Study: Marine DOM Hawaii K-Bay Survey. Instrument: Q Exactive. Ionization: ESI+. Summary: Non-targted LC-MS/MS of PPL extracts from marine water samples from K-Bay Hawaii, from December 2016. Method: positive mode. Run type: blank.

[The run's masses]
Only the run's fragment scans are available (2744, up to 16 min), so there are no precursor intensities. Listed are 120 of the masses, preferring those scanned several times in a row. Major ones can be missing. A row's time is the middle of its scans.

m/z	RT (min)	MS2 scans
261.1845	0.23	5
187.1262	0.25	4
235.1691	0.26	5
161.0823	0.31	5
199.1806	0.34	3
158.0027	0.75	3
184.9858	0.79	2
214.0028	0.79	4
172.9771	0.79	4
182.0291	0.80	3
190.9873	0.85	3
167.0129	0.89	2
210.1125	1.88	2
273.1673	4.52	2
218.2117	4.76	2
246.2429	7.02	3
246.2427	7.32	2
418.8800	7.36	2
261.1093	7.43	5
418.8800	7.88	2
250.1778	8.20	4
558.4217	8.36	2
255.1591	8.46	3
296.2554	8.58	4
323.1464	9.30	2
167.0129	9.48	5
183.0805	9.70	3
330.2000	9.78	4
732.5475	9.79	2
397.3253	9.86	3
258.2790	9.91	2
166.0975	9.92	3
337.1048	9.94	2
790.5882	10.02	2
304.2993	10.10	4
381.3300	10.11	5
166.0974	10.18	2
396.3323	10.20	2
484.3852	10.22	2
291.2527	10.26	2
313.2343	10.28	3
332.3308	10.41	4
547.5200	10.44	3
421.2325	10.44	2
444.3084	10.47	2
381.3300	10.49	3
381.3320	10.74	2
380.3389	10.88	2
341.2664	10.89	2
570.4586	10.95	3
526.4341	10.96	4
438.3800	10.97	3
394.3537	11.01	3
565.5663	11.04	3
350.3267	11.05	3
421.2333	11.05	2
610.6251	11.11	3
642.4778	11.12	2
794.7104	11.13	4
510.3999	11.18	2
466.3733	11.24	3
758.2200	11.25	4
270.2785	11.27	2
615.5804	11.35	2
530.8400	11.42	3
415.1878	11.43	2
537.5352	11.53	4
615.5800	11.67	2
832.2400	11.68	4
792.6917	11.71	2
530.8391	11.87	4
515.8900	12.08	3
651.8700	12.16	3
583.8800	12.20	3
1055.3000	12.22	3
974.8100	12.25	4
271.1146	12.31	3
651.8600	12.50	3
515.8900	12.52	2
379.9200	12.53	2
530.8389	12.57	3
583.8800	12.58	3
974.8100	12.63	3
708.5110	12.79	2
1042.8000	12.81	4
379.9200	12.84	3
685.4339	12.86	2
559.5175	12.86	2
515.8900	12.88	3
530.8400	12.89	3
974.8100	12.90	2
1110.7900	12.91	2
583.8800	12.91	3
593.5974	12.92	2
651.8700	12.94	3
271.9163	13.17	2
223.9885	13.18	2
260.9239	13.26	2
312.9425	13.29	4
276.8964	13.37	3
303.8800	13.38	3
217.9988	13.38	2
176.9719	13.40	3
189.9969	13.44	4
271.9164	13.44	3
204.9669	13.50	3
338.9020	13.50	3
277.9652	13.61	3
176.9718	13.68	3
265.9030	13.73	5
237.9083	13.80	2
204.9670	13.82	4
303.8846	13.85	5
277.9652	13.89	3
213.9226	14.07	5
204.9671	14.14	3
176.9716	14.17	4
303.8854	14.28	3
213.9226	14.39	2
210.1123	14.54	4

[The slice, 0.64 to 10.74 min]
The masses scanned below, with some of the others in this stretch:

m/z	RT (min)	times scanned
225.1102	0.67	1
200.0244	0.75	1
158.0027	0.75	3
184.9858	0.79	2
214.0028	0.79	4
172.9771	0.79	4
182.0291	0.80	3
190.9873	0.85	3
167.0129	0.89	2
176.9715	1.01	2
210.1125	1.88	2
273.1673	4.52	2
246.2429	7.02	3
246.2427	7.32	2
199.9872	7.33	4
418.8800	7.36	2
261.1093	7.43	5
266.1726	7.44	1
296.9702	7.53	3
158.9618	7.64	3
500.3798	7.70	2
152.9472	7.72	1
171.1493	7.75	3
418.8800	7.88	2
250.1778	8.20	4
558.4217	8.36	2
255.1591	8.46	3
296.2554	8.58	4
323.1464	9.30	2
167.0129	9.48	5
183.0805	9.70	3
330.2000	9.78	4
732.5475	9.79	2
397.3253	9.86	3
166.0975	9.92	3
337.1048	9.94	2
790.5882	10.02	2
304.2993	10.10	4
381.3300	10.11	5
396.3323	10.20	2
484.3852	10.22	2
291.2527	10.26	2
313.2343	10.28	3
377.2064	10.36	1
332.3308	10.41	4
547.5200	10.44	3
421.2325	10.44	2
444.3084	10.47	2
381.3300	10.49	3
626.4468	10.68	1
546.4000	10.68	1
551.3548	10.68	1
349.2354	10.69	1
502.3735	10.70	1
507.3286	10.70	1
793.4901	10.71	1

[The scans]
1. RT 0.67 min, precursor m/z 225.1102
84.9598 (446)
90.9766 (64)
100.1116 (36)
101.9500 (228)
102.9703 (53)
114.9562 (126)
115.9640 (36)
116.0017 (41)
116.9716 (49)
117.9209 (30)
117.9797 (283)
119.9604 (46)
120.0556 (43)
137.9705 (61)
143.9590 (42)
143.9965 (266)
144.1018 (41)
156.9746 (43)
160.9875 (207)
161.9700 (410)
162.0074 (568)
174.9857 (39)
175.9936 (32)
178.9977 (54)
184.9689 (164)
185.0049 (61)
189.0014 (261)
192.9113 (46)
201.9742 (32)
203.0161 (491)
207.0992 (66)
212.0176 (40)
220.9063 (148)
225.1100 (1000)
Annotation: Precursor loses H2O to 207.0992. No confident formula. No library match.

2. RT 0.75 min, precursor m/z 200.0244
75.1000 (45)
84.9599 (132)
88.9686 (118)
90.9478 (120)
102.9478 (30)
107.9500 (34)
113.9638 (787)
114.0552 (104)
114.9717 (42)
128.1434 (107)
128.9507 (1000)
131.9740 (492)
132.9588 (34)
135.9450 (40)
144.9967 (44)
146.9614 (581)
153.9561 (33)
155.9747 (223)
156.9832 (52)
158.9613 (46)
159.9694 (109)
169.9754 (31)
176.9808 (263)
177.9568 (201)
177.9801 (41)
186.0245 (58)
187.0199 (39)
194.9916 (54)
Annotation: Likely inorganic or metal-containing ion.

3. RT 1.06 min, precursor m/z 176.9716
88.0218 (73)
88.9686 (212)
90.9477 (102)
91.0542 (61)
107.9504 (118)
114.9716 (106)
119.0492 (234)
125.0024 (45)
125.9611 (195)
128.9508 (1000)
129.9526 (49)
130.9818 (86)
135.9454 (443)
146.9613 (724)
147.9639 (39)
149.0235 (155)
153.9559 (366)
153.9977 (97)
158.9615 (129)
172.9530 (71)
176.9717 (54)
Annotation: Likely inorganic or metal-containing ion.

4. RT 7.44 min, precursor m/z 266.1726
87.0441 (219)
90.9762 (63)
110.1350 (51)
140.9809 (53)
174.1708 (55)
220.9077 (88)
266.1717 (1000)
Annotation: Composition C13H25NNaO3+; not identified further. This ion alone may not settle the call.

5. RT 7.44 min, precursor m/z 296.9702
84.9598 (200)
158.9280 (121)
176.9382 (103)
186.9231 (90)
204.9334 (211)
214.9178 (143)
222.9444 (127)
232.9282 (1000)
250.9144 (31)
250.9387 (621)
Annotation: Likely inorganic or metal-containing ion.

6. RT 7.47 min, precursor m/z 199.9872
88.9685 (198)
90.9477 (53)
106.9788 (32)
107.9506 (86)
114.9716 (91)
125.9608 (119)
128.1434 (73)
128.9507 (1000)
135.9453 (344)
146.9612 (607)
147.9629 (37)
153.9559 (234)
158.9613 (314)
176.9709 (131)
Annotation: Likely inorganic or metal-containing ion.

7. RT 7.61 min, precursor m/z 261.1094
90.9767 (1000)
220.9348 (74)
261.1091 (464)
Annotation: Likely inorganic or metal-containing ion.

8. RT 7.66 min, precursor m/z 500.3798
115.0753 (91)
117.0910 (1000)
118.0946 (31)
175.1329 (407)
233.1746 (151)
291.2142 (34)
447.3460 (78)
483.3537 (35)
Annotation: Likely PPG (8), CC(O)COC(C)COC(C)COC(C)COC(C)COC(C)COC(C)COC(C)CO (C24H50O9, [M+NH4]+). Class: Organooxygen compounds.
Peak formulas, by exact mass: 115.0753 C6H11O2+ | 117.0910 C6H13O2+ | 175.1329 C9H19O3+ | 233.1746 C12H25O4+
Chance of each structure for C24H50O9 [M+NH4]+: 0.77 PPG (8), CC(O)COC(C)COC(C)COC(C)COC(C)COC(C)COC(C)COC(C)CO | 0.05 OCCCOCCCOCCCOCCCOCCCOCCCOCCCOCCCO | 0.04 CC(O)COC(C)COC(C)COC(C)COCC(C)OCC(C)OCC(C)OCC(C)O | 0.14 other

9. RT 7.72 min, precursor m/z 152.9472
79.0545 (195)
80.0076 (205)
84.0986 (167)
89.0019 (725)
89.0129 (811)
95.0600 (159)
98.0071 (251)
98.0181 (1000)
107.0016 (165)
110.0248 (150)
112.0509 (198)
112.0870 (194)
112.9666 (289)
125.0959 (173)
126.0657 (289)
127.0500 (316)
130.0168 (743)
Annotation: No confident formula. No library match.

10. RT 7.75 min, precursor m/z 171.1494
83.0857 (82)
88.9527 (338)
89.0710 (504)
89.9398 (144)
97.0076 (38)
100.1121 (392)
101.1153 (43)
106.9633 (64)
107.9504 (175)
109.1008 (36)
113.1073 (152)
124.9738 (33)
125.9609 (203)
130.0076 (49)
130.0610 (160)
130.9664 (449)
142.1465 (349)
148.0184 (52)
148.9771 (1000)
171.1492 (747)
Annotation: C9H19N2O+; most likely C9H18N2O as [M+H]+. No structure assigned. Much of the strong signal is not assigned to this ion.

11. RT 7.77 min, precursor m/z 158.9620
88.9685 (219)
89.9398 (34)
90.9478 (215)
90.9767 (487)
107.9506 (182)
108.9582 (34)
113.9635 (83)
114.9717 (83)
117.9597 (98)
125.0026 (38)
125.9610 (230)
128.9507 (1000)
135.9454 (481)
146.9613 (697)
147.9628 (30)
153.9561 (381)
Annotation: Likely salt cluster ion.

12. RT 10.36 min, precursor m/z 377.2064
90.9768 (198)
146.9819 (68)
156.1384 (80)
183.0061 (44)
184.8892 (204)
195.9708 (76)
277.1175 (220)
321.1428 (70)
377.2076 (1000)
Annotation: Composition C16H35NaO6P+; not identified further. This ion alone may not settle the call.

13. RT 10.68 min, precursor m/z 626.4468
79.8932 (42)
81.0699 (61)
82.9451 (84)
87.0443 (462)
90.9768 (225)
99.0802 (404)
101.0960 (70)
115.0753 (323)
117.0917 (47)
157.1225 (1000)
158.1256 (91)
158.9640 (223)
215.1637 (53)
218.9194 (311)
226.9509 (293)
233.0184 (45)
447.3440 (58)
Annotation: C31H64NO11+; most likely C31H60O11 as [M+NH4]+. No structure assigned.
Peak formulas, by exact mass: 81.0699 C6H9+ | 87.0443 C4H7O2+ | 99.0802 C6H11O+ | 101.0960 C6H13O+ | 115.0753 C6H11O2+ | 117.0917 C6H13O2+ | 157.1225 C9H17O2+ | 215.1637 C12H23O3+ | 447.3440 C28H47O4+

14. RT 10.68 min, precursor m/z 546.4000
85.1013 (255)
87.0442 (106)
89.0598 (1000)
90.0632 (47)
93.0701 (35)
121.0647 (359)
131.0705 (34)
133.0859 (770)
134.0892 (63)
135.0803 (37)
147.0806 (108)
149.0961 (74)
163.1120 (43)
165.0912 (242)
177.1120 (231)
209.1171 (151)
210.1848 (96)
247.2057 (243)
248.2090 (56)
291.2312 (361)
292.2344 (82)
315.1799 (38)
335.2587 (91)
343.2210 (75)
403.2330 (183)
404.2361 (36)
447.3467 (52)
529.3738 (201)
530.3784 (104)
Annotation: [M+NH4]+ of C29H52O8; a weak lead is CCCCCCCCCc1ccc(OCCOCCOCCOCCOCCOCCOCCO)cc1 or something close to it. Class: Benzene and substituted derivatives.
Peak formulas, by exact mass: 85.1013 C6H13+ | 87.0442 C4H7O2+ | 121.0647 C8H9O+ | 147.0806 C10H11O+ | 149.0961 C10H13O+ | 163.1120 C11H15O+ | 165.0912 C10H13O2+ | 209.1171 C12H17O3+ | 210.1848 C13H24NO+ | 247.2057 C17H27O+ | 291.2312 C19H31O2+ | 403.2330 C20H35O8+ (loss of C9H21N) | 447.3467 C28H47O4+ | 529.3738 C29H53O8+ (loss of NH3)
Chance of each structure for C29H52O8 [M+NH4]+: 0.22 CCCCCCCCCc1ccc(OCCOCCOCCOCCOCCOCCOCCO)cc1 | 0.18 CCCCCCC(C)(C)c1ccc(OCCOCCOCCOCCOCCOCCOCCO)cc1 | 0.60 other

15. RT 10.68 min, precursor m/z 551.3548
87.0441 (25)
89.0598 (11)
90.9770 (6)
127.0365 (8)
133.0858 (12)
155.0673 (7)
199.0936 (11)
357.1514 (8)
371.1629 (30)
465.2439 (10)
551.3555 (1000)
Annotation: Appears at about the same time as scan 14, and together they fit one molecule, C29H52O8, as [M+NH4]+ there and [M+Na]+ here. The ion is then C29H52NaO8+.
Peak formulas, by exact mass: 87.0441 C4H7O2+ | 127.0365 C4H8NaO3+ | 155.0673 C6H12NaO3+ | 199.0936 C8H16NaO4+ | 357.1514 C15H26NaO8+ (loss of C14H26) | 465.2439 C23H38NaO8+ (loss of C6H14) | 551.3555 C29H52NaO8+ precursor
Chance of each structure for C29H52O8 [M+Na]+: 0.44 CCCCCCC(C)(C)c1ccc(OCCOCCOCCOCCOCCOCCOCCO)cc1 | 0.03 CCC(C)(C)CC(C)(C)c1ccc(OCCOCCOCCOCCOCCOCCOCCO)cc1 (in silico) | 0.53 other

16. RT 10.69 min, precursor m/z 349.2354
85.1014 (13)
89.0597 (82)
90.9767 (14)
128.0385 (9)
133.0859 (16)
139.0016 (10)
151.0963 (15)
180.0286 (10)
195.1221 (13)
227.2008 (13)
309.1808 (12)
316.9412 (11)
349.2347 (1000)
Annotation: No confident formula. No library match.

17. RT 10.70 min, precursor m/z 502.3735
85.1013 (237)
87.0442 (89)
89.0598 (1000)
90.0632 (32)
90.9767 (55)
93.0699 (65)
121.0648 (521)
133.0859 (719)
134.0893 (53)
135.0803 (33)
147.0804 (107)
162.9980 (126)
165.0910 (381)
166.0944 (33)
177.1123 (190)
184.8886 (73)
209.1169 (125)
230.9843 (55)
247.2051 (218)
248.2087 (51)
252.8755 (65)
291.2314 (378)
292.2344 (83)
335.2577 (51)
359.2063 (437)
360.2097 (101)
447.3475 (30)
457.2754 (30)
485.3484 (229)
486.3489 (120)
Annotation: C27H52NO7+; most likely C27H48O7 as [M+NH4]+. No structure assigned. Class: Benzene and substituted derivatives.
Peak formulas, by exact mass: 85.1013 C6H13+ | 87.0442 C4H7O2+ | 93.0699 C7H9+ | 121.0648 C8H9O+ | 147.0804 C10H11O+ | 165.0910 C10H13O2+ | 209.1169 C12H17O3+ | 247.2051 C17H27O+ | 359.2063 C18H31O7+ (loss of C9H21N) | 485.3484 C27H49O7+ (loss of NH3)
Chance of each structure for C27H48O7 [M+NH4]+: 0.21 CCCCCCC(C)(C)c1ccc(OCCOCCOCCOCCOCCOCCO)cc1 | 0.14 CCCCCCCCCc1ccc(OCCOCCOCCOCCOCCOCCO)cc1 | 0.65 other

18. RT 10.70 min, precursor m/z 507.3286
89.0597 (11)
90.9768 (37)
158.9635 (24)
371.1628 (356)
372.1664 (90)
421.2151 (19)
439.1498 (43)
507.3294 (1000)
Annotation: Comes out with scan 17, and the two masses fit one molecule, C27H48O7, as [M+NH4]+ there and [M+Na]+ here. That would make the ion C27H48NaO7+.

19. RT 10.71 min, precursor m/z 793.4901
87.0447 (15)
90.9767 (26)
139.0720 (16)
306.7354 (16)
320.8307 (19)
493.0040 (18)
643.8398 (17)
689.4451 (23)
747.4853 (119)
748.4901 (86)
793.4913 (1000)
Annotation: Precursor loses CH2O2 to 747.4853. No confident formula. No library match.

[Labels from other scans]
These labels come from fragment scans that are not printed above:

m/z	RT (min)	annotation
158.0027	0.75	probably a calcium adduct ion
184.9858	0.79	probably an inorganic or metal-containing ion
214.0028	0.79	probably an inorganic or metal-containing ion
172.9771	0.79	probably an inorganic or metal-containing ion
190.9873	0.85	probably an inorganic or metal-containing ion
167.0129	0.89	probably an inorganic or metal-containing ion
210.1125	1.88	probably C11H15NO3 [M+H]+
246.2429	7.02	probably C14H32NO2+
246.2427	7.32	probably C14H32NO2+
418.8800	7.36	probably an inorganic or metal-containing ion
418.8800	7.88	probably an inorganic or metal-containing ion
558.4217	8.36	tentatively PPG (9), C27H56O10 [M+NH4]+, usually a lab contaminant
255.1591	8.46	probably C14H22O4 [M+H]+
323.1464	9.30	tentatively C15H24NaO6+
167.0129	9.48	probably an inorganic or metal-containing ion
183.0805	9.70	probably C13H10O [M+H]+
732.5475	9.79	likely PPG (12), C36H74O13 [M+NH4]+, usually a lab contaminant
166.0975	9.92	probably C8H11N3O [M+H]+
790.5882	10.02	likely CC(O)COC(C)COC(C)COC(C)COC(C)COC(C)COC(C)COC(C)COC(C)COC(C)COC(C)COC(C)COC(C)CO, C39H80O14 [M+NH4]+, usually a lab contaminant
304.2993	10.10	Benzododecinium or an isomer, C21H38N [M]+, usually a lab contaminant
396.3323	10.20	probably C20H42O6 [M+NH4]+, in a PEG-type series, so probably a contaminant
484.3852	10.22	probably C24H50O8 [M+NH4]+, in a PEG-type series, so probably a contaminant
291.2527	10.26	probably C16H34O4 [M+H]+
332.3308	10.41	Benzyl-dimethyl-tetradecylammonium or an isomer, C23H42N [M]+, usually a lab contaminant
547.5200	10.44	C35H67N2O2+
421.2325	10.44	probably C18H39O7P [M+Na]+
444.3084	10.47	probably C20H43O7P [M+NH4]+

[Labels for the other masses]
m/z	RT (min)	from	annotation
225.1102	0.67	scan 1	unknown
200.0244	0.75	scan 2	probably an inorganic or metal-containing ion
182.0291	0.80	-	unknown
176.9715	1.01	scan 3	probably an inorganic or metal-containing ion
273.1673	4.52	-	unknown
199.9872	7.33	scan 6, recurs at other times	probably an inorganic or metal-containing ion (perhaps background, or a peak's tail)
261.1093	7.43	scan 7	probably an inorganic or metal-containing ion
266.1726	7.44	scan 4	probably C13H25NNaO3+
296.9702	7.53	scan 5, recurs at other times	probably an inorganic or metal-containing ion (perhaps background, or a peak's tail)
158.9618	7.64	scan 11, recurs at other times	probably a salt cluster ion (perhaps background, or a peak's tail)
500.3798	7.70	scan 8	likely PPG (8), C24H50O9 [M+NH4]+, usually a lab contaminant
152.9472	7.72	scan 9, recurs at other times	unknown (perhaps background, or a peak's tail)
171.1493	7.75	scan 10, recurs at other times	probably C9H18N2O [M+H]+ (the spectrum may be mixed) (perhaps background, or a peak's tail)
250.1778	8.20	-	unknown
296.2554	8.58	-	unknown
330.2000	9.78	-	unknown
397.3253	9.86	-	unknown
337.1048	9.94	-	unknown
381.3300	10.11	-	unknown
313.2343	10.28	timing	probably [M+Na]+ of the molecule that gives 291.2527 (C16H34O4)
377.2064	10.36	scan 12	probably C16H35NaO6P+
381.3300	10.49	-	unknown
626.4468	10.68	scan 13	probably C31H60O11 [M+NH4]+
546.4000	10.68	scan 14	tentatively CCCCCCCCCc1ccc(OCCOCCOCCOCCOCCOCCOCCO)cc1 or an isomer, C29H52O8 [M+NH4]+, usually a lab contaminant
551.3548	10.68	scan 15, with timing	probably [M+Na]+ of the molecule that gives 546.4000 (tentatively CCCCCCCCCc1ccc(OCCOCCOCCOCCOCCOCCOCCO)cc1 or an isomer), usually a lab contaminant
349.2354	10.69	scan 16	unknown
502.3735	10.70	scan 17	probably C27H48O7 [M+NH4]+, in a PEG-type series, so probably a contaminant
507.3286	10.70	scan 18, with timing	probably [M+Na]+ of the molecule that gives 502.3735 (C27H48O7), in a PEG-type series, so probably a contaminant
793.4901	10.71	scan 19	unknown

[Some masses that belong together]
- At 10.26 min, 2 masses probably come from one molecule, C16H34O4: 291.2527 [M+H]+ and 313.2343 [M+Na]+.
- At 10.68 min, 2 masses probably come from one molecule, tentatively CCCCCCCCCc1ccc(OCCOCCOCCOCCOCCOCCOCCO)cc1 or an isomer (C29H52O8), usually a lab contaminant: 546.4000 [M+NH4]+ and 551.3548 [M+Na]+.
- At 10.70 min, 2 masses probably come from one molecule, C27H48O7, in a PEG-type series, so probably a contaminant: 502.3735 [M+NH4]+ and 507.3286 [M+Na]+.